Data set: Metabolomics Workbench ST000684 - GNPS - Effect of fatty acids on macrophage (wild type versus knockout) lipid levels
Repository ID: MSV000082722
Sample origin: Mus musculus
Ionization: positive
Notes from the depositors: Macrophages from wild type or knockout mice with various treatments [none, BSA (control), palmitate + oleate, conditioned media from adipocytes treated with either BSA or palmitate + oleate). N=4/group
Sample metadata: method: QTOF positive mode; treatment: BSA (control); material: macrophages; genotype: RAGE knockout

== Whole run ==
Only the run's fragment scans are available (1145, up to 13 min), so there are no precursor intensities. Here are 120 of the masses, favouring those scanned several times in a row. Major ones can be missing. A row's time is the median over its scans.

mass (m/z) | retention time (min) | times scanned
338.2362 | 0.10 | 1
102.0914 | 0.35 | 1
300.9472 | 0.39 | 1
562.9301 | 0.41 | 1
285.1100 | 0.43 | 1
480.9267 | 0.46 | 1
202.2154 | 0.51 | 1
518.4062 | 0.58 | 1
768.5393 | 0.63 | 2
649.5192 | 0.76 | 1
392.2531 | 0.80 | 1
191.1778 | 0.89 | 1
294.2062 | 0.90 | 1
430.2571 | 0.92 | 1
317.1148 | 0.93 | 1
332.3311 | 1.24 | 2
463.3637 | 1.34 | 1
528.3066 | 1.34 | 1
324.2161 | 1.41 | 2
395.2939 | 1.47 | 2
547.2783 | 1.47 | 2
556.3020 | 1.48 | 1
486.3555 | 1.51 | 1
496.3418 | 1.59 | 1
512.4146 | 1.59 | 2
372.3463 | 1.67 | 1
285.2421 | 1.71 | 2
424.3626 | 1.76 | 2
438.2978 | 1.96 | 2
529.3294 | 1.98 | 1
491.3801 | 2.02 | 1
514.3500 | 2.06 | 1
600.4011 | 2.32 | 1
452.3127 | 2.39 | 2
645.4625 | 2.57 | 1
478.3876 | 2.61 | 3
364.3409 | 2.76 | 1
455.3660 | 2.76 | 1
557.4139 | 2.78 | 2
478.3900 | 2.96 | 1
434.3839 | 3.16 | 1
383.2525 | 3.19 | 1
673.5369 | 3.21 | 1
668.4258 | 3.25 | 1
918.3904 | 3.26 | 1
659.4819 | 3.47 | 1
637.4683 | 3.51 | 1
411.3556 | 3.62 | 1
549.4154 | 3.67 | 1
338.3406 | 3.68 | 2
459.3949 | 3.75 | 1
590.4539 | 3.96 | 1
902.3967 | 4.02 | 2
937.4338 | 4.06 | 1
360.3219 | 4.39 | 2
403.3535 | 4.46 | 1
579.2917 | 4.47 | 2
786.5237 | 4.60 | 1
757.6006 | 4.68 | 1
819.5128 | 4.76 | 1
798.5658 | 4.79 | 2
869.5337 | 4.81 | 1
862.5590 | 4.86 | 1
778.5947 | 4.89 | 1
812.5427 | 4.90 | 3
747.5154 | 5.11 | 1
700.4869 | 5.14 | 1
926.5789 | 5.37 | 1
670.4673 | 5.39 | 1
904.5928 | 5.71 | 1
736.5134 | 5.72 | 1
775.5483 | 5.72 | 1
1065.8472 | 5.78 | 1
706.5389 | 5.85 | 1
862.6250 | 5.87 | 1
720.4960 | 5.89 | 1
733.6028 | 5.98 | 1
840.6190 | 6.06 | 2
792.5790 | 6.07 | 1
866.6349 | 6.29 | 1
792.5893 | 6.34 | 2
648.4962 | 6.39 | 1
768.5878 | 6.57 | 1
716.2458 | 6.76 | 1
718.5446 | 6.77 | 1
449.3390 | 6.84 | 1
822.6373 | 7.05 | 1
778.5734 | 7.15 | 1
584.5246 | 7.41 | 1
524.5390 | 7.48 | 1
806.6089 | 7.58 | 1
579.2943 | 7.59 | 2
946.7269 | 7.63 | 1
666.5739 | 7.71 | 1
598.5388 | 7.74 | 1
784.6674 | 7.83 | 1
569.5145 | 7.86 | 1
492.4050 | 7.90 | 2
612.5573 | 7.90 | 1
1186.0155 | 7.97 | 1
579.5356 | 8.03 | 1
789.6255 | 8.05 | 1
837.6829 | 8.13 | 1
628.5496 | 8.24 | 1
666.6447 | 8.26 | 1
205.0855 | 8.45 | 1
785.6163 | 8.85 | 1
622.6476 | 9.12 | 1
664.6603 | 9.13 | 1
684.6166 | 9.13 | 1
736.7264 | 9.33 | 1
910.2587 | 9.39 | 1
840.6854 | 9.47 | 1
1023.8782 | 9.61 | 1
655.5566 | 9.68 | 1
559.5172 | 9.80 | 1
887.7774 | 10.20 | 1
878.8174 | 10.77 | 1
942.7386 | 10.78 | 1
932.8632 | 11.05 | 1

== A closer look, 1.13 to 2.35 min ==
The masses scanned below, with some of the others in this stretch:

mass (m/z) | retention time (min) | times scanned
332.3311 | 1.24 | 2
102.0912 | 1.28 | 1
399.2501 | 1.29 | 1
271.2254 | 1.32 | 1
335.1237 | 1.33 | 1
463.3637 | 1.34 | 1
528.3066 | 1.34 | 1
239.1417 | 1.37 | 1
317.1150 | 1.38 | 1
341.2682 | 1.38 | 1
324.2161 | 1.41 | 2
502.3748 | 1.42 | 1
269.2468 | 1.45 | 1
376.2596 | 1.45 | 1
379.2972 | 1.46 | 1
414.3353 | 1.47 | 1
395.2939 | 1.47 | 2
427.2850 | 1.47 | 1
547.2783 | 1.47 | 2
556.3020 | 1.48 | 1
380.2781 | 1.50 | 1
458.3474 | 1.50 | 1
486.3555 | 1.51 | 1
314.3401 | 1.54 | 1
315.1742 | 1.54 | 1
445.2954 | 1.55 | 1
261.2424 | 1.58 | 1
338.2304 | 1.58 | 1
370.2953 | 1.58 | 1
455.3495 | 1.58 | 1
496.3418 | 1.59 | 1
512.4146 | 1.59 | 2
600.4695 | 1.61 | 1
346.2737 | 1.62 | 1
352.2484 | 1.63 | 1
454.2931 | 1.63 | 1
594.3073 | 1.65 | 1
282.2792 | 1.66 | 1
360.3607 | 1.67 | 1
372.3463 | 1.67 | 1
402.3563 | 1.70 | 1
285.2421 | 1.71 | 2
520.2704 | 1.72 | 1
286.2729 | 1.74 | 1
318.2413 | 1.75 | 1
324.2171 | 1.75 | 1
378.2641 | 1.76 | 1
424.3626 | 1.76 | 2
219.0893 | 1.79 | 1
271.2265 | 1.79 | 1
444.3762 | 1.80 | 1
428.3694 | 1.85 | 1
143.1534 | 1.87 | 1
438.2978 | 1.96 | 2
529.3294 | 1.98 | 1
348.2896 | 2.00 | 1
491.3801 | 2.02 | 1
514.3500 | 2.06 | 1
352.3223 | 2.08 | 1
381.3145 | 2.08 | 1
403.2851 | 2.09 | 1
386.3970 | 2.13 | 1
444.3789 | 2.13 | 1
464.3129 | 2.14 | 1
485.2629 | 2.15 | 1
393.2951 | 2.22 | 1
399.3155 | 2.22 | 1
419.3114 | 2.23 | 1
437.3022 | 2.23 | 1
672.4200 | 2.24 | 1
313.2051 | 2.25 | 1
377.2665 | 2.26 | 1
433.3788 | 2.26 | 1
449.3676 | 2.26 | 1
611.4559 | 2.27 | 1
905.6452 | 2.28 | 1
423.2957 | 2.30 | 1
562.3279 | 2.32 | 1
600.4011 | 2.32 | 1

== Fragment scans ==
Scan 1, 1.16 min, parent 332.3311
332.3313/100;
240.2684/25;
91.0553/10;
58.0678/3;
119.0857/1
Benzyl-dimethyl-tetradecylammonium, CCCCCCCCCCCCCC[N+](C)(C)Cc1ccccc1 or a close isomer (C23H42N, [M]+). (p = 0.97). Class: Benzene and substituted derivatives.
Assigned peaks:
332.3313: C23H42N+ (precursor)
240.2684: C16H34N+ loss of C7H8

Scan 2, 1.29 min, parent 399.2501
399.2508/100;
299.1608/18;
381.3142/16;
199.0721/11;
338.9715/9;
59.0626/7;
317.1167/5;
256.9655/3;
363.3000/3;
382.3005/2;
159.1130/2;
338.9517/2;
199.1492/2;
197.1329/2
Likely Tri(butoxyethyl)phosphate, CCCCOCCOP(=O)(OCCOCCCC)OCCOCCCC (C18H39O7P, [M+H]+).

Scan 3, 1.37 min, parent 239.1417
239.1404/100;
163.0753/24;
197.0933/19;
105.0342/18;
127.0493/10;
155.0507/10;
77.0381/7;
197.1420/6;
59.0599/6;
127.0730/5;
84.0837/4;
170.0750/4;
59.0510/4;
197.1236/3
Precursor loses C3H6 to 197.0933. By mass alone: 77.0381 C6H5+, 59.0599 C2H7N2+.

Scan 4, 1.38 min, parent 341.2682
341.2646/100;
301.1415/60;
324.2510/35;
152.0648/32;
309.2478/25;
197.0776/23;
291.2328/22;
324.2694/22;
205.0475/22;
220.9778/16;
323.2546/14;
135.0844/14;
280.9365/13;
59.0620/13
Best ion formula, uncertain: C20H37O4+. This spectrum alone may not be enough to confirm it.

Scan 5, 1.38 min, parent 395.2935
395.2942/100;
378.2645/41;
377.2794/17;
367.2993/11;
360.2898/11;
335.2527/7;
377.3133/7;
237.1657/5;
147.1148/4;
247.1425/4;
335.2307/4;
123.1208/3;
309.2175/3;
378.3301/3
Precursor loses NH3 to 378.2645.

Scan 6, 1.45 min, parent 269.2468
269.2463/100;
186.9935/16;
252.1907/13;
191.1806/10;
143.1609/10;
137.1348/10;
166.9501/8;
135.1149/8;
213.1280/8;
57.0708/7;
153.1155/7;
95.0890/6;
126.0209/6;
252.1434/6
Best ion formula, uncertain: C17H33O2+. This scan alone may not settle the call.

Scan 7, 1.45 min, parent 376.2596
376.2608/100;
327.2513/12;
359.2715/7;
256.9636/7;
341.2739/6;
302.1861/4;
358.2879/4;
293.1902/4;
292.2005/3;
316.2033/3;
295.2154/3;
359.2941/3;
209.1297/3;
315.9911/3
Best ion formula, uncertain: C21H34N3O3+. This spectrum alone may not be enough to confirm it.

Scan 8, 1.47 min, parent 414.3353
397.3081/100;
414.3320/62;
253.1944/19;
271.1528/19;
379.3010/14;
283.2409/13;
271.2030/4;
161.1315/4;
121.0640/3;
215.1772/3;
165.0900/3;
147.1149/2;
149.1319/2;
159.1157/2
Candidate ion formulas, none certain: C27H44NO2+ 0.74. Under C27H44NO2+: peaks explained: 397.3081 C27H41O2+, 283.2409 C21H31+, 271.2030 C19H27O+, 253.1944 C19H25+. Precursor loses NH3 to 397.3081.

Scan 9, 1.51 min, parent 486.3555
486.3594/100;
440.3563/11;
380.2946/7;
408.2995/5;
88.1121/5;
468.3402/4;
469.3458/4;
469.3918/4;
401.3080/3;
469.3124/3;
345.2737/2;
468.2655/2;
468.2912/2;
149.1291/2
By mass alone: 88.1121 C5H14N+.

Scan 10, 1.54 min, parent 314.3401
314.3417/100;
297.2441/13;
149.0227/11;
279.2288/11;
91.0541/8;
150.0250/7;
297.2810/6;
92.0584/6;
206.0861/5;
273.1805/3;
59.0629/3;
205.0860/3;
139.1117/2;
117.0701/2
By mass alone: 91.0541 C7H7+.

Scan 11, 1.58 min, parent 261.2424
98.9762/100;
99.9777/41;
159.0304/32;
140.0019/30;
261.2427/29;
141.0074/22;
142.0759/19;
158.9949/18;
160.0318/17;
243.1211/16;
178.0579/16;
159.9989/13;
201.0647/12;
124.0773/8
Best ion formula, uncertain: C15H33O3+. This spectrum alone may not be enough to confirm it.

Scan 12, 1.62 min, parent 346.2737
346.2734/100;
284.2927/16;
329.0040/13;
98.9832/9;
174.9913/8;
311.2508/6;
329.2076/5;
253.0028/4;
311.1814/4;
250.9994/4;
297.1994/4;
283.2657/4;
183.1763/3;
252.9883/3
Best ion formula, uncertain: C22H36NO2+. This scan alone may not settle the call.

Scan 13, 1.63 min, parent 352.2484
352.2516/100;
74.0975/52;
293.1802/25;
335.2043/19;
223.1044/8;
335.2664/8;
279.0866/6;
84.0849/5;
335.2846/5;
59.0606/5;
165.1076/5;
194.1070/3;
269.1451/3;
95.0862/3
By mass alone: 95.0862 C7H11+, 59.0606 C2H7N2+.

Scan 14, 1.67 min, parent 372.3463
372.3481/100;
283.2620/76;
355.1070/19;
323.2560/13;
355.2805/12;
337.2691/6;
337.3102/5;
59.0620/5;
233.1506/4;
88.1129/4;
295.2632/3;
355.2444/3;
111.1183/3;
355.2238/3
Best ion formula, uncertain: C22H46NO3+. This scan alone may not settle the call. (p = 0.74).
Assigned peaks:
372.3481: C22H46NO3+ (precursor)
337.3102: C22H41O2+ loss of H2O + NH3
295.2632: C19H35O2+
283.2620: C18H35O2+ loss of C4H11NO

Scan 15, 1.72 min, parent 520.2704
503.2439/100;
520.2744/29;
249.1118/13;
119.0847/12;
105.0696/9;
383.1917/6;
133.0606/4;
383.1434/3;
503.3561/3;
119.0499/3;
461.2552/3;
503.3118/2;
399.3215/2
Best ion formula, uncertain: C31H38NO6+. (p = 0.58).
Assigned peaks:
503.2439: C31H35O6+ loss of NH3
249.1118: C14H17O4+
119.0847: C9H11+
105.0696: C8H9+

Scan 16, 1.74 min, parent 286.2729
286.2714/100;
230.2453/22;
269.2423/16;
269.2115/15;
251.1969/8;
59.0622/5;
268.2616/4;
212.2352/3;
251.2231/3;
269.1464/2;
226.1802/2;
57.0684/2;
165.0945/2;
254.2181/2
Ion formula C17H36NO2+; adduct and structure open. This scan alone may not settle the call.

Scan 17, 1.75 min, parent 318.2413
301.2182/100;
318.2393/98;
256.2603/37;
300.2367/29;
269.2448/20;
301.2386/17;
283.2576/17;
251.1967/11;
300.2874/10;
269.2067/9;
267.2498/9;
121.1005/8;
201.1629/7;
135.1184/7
Best ion formula, uncertain: C20H32NO2+.

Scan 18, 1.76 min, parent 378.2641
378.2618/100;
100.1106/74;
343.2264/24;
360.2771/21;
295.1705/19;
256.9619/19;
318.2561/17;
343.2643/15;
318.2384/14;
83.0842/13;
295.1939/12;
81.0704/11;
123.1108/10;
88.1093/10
Best ion formula, uncertain: C22H36NO4+.

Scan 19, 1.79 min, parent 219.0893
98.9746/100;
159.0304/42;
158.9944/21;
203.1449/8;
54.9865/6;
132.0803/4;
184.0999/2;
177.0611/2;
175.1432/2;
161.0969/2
Reads as metal adduct ion. (p = 0.71)

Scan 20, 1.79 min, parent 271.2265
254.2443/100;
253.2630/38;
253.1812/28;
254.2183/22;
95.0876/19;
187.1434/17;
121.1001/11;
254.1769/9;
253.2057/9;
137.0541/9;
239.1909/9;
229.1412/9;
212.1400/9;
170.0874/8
Not annotated.

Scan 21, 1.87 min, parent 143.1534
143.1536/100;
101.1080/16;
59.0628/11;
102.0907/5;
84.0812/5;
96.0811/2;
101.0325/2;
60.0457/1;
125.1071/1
C8H19N2+; most likely C8H18N2 as [M+H]+. No structure assigned. (p = 0.87).
Possible structures for C8H18N2 [M+H]+ (probability):
0.06 N,N'-di(propan-2-yl)ethene-1,2-diamine, CC(C)NC=CNC(C)C
0.06 N,N'-di(propan-2-yl)ethanimidamide, CC(=NC(C)C)NC(C)C
0.88 none of these
Assigned peaks:
143.1536: C8H19N2+ (precursor)
101.1080: C5H13N2+ loss of C3H6
84.0812: C5H10N+ loss of C3H9N

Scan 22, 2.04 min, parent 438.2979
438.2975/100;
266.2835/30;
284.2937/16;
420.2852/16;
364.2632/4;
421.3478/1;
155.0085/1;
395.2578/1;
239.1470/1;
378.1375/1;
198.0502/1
[M+H]+ of LPE O-16:1, C21H44NO6P; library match, given at the level the spectrum supports. Compound class: ether lysophosphatidylethanolamine.
Assigned peaks:
438.2975: C21H45NO6P+ (precursor)
420.2852: C21H43NO5P+ loss of H2O
284.2937: C18H38NO+
266.2835: C18H36N+

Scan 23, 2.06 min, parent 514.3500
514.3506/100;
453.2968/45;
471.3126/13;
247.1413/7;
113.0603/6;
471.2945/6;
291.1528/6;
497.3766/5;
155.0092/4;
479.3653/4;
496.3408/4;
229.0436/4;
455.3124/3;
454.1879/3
Candidate ion formulas, none certain: C26H48N3O7+ 0.12. By mass alone: 113.0603 C6H9O2+.

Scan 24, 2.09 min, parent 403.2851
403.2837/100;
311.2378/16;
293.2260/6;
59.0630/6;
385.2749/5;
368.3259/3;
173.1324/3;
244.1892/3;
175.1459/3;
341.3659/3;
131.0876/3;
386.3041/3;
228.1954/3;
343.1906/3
Best ion formula, uncertain: C25H39O4+.

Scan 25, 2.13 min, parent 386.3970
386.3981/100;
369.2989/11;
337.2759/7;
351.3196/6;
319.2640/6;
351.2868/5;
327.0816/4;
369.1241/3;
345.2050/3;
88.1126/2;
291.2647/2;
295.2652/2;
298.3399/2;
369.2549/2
By mass alone: 88.1126 C5H14N+.

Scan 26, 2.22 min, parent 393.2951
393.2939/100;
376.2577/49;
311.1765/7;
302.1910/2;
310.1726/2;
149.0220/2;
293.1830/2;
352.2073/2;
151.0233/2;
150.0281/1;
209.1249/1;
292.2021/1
Candidate ion formulas, none certain: C19H41N2O6+ 0.12.

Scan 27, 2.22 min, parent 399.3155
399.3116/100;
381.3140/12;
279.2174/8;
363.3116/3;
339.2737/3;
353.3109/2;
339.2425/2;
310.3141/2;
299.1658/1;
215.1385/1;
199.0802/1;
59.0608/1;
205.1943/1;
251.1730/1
By mass alone: 59.0608 C2H7N2+.

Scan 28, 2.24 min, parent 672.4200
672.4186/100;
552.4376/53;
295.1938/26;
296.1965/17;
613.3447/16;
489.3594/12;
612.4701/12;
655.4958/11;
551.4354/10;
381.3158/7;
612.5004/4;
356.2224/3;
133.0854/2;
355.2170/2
A weak lead: PC 25:1;O, C33H64NO9P, [M+Na]+. (p = 0.66).
Assigned peaks:
672.4186: C33H64NNaO9P+ (precursor)
613.3447: C30H55NaO9P+ loss of C3H9N
552.4376: C29H63NO6P+
295.1938: C20H25NO+•

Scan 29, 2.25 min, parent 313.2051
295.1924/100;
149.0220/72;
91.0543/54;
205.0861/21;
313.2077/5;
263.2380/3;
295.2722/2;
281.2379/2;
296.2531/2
Precursor loses H2O to 295.1924. By mass alone: 91.0543 C7H7+.

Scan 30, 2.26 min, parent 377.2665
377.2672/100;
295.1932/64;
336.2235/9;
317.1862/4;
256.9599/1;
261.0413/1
Best ion formula, uncertain: C21H38NaO4+. Another ion of the same compound would help confirm this.

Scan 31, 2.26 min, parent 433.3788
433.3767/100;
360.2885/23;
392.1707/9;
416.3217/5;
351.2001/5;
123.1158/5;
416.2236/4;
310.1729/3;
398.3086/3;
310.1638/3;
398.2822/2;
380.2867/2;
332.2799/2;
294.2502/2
Best ion formula, uncertain: C27H49N2O2+.

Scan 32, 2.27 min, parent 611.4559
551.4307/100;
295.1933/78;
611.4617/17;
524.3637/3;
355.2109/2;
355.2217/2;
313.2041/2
Candidate ion formulas, none certain: C34H64N2O5P+ 0.70. If right, neutral C34H63N2O5P, [M+H]+. Precursor loses C2H4O2 to 551.4307.

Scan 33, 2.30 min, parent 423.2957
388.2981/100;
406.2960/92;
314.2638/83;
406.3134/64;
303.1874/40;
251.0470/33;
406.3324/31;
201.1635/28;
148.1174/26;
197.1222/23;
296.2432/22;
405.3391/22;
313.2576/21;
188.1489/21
Not annotated.

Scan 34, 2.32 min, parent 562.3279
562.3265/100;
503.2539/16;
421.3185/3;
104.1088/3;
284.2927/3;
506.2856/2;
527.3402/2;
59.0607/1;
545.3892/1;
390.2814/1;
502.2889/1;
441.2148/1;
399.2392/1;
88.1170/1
Likely the lipid LPC 18:0 (C26H54NO7P, [M+K]+). (p = 0.82).
Assigned peaks:
562.3265: C26H54KNO7P+ (precursor)
503.2539: C23H45KO7P+ loss of C3H9N
421.3185: C25H43NO4+•
399.2392: C20H41KO3P+
284.2927: C18H38NO+

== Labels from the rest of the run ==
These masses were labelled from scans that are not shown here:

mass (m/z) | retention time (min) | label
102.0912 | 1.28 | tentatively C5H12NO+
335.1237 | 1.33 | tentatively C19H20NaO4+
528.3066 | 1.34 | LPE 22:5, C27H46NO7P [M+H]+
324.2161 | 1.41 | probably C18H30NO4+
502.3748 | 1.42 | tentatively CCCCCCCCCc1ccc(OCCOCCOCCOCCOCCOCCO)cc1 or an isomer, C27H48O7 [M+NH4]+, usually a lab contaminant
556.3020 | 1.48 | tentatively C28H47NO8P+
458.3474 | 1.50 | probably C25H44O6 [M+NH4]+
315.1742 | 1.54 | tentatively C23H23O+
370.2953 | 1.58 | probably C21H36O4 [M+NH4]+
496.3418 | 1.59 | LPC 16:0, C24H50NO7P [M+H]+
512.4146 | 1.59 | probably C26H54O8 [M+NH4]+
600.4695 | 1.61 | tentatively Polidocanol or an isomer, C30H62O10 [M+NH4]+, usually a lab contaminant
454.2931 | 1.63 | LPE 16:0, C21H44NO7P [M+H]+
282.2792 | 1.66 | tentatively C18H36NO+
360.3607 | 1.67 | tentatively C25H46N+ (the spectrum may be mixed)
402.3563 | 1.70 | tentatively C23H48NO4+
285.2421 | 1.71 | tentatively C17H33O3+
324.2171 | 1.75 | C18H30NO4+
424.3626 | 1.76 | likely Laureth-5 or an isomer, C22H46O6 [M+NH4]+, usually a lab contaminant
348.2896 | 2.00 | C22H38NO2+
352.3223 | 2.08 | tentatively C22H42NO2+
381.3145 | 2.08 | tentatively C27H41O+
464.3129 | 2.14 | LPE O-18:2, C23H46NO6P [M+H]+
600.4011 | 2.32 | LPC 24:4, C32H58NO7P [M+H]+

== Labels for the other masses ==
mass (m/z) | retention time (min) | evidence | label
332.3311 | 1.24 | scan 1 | Benzyl-dimethyl-tetradecylammonium or an isomer, C23H42N [M]+, usually a lab contaminant
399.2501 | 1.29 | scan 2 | likely Tri(butoxyethyl)phosphate, C18H39O7P [M+H]+, usually a lab contaminant
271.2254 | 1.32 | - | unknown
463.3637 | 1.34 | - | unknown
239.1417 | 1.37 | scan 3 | unknown
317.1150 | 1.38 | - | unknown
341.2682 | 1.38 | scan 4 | tentatively C20H37O4+
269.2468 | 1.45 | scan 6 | tentatively C17H33O2+
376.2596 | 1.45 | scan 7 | tentatively C21H34N3O3+
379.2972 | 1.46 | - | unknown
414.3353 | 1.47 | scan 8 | unknown
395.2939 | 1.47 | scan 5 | unknown
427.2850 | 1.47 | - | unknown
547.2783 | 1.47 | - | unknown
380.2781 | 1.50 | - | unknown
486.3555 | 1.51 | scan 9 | unknown
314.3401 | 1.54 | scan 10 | unknown
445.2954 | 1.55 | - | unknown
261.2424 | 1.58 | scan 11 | tentatively C15H33O3+
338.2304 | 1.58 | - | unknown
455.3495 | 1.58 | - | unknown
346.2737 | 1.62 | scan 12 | tentatively C22H36NO2+
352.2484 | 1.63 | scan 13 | unknown
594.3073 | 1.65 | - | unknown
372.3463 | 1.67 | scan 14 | tentatively C22H46NO3+
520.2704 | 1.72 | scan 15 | tentatively C31H38NO6+
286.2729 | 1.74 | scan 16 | probably C17H36NO2+
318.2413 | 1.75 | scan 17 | tentatively C20H32NO2+
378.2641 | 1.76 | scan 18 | tentatively C22H36NO4+
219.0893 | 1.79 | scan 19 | probably a metal adduct ion
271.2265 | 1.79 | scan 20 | unknown
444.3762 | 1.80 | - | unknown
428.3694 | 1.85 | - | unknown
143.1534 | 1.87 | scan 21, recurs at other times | probably C8H18N2 [M+H]+ (perhaps background, or a peak's tail)
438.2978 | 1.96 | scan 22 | putatively LPE O-16:1, C21H44NO6P [M+H]+
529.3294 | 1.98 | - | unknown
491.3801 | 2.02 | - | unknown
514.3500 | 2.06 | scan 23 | unknown
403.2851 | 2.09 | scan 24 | tentatively C25H39O4+
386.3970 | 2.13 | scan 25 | unknown
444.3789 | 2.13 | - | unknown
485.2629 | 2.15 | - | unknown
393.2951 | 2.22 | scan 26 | unknown
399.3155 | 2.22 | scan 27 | unknown
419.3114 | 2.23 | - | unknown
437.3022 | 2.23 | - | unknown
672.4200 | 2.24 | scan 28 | tentatively PC 25:1;O, C33H64NO9P [M+Na]+
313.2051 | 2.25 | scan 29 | unknown
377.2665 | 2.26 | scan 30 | tentatively C21H38NaO4+
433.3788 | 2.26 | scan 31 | tentatively C27H49N2O2+
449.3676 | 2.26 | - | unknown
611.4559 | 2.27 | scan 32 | unknown
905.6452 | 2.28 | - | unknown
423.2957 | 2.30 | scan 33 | unknown
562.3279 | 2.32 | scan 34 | likely LPC 18:0, C26H54NO7P [M+K]+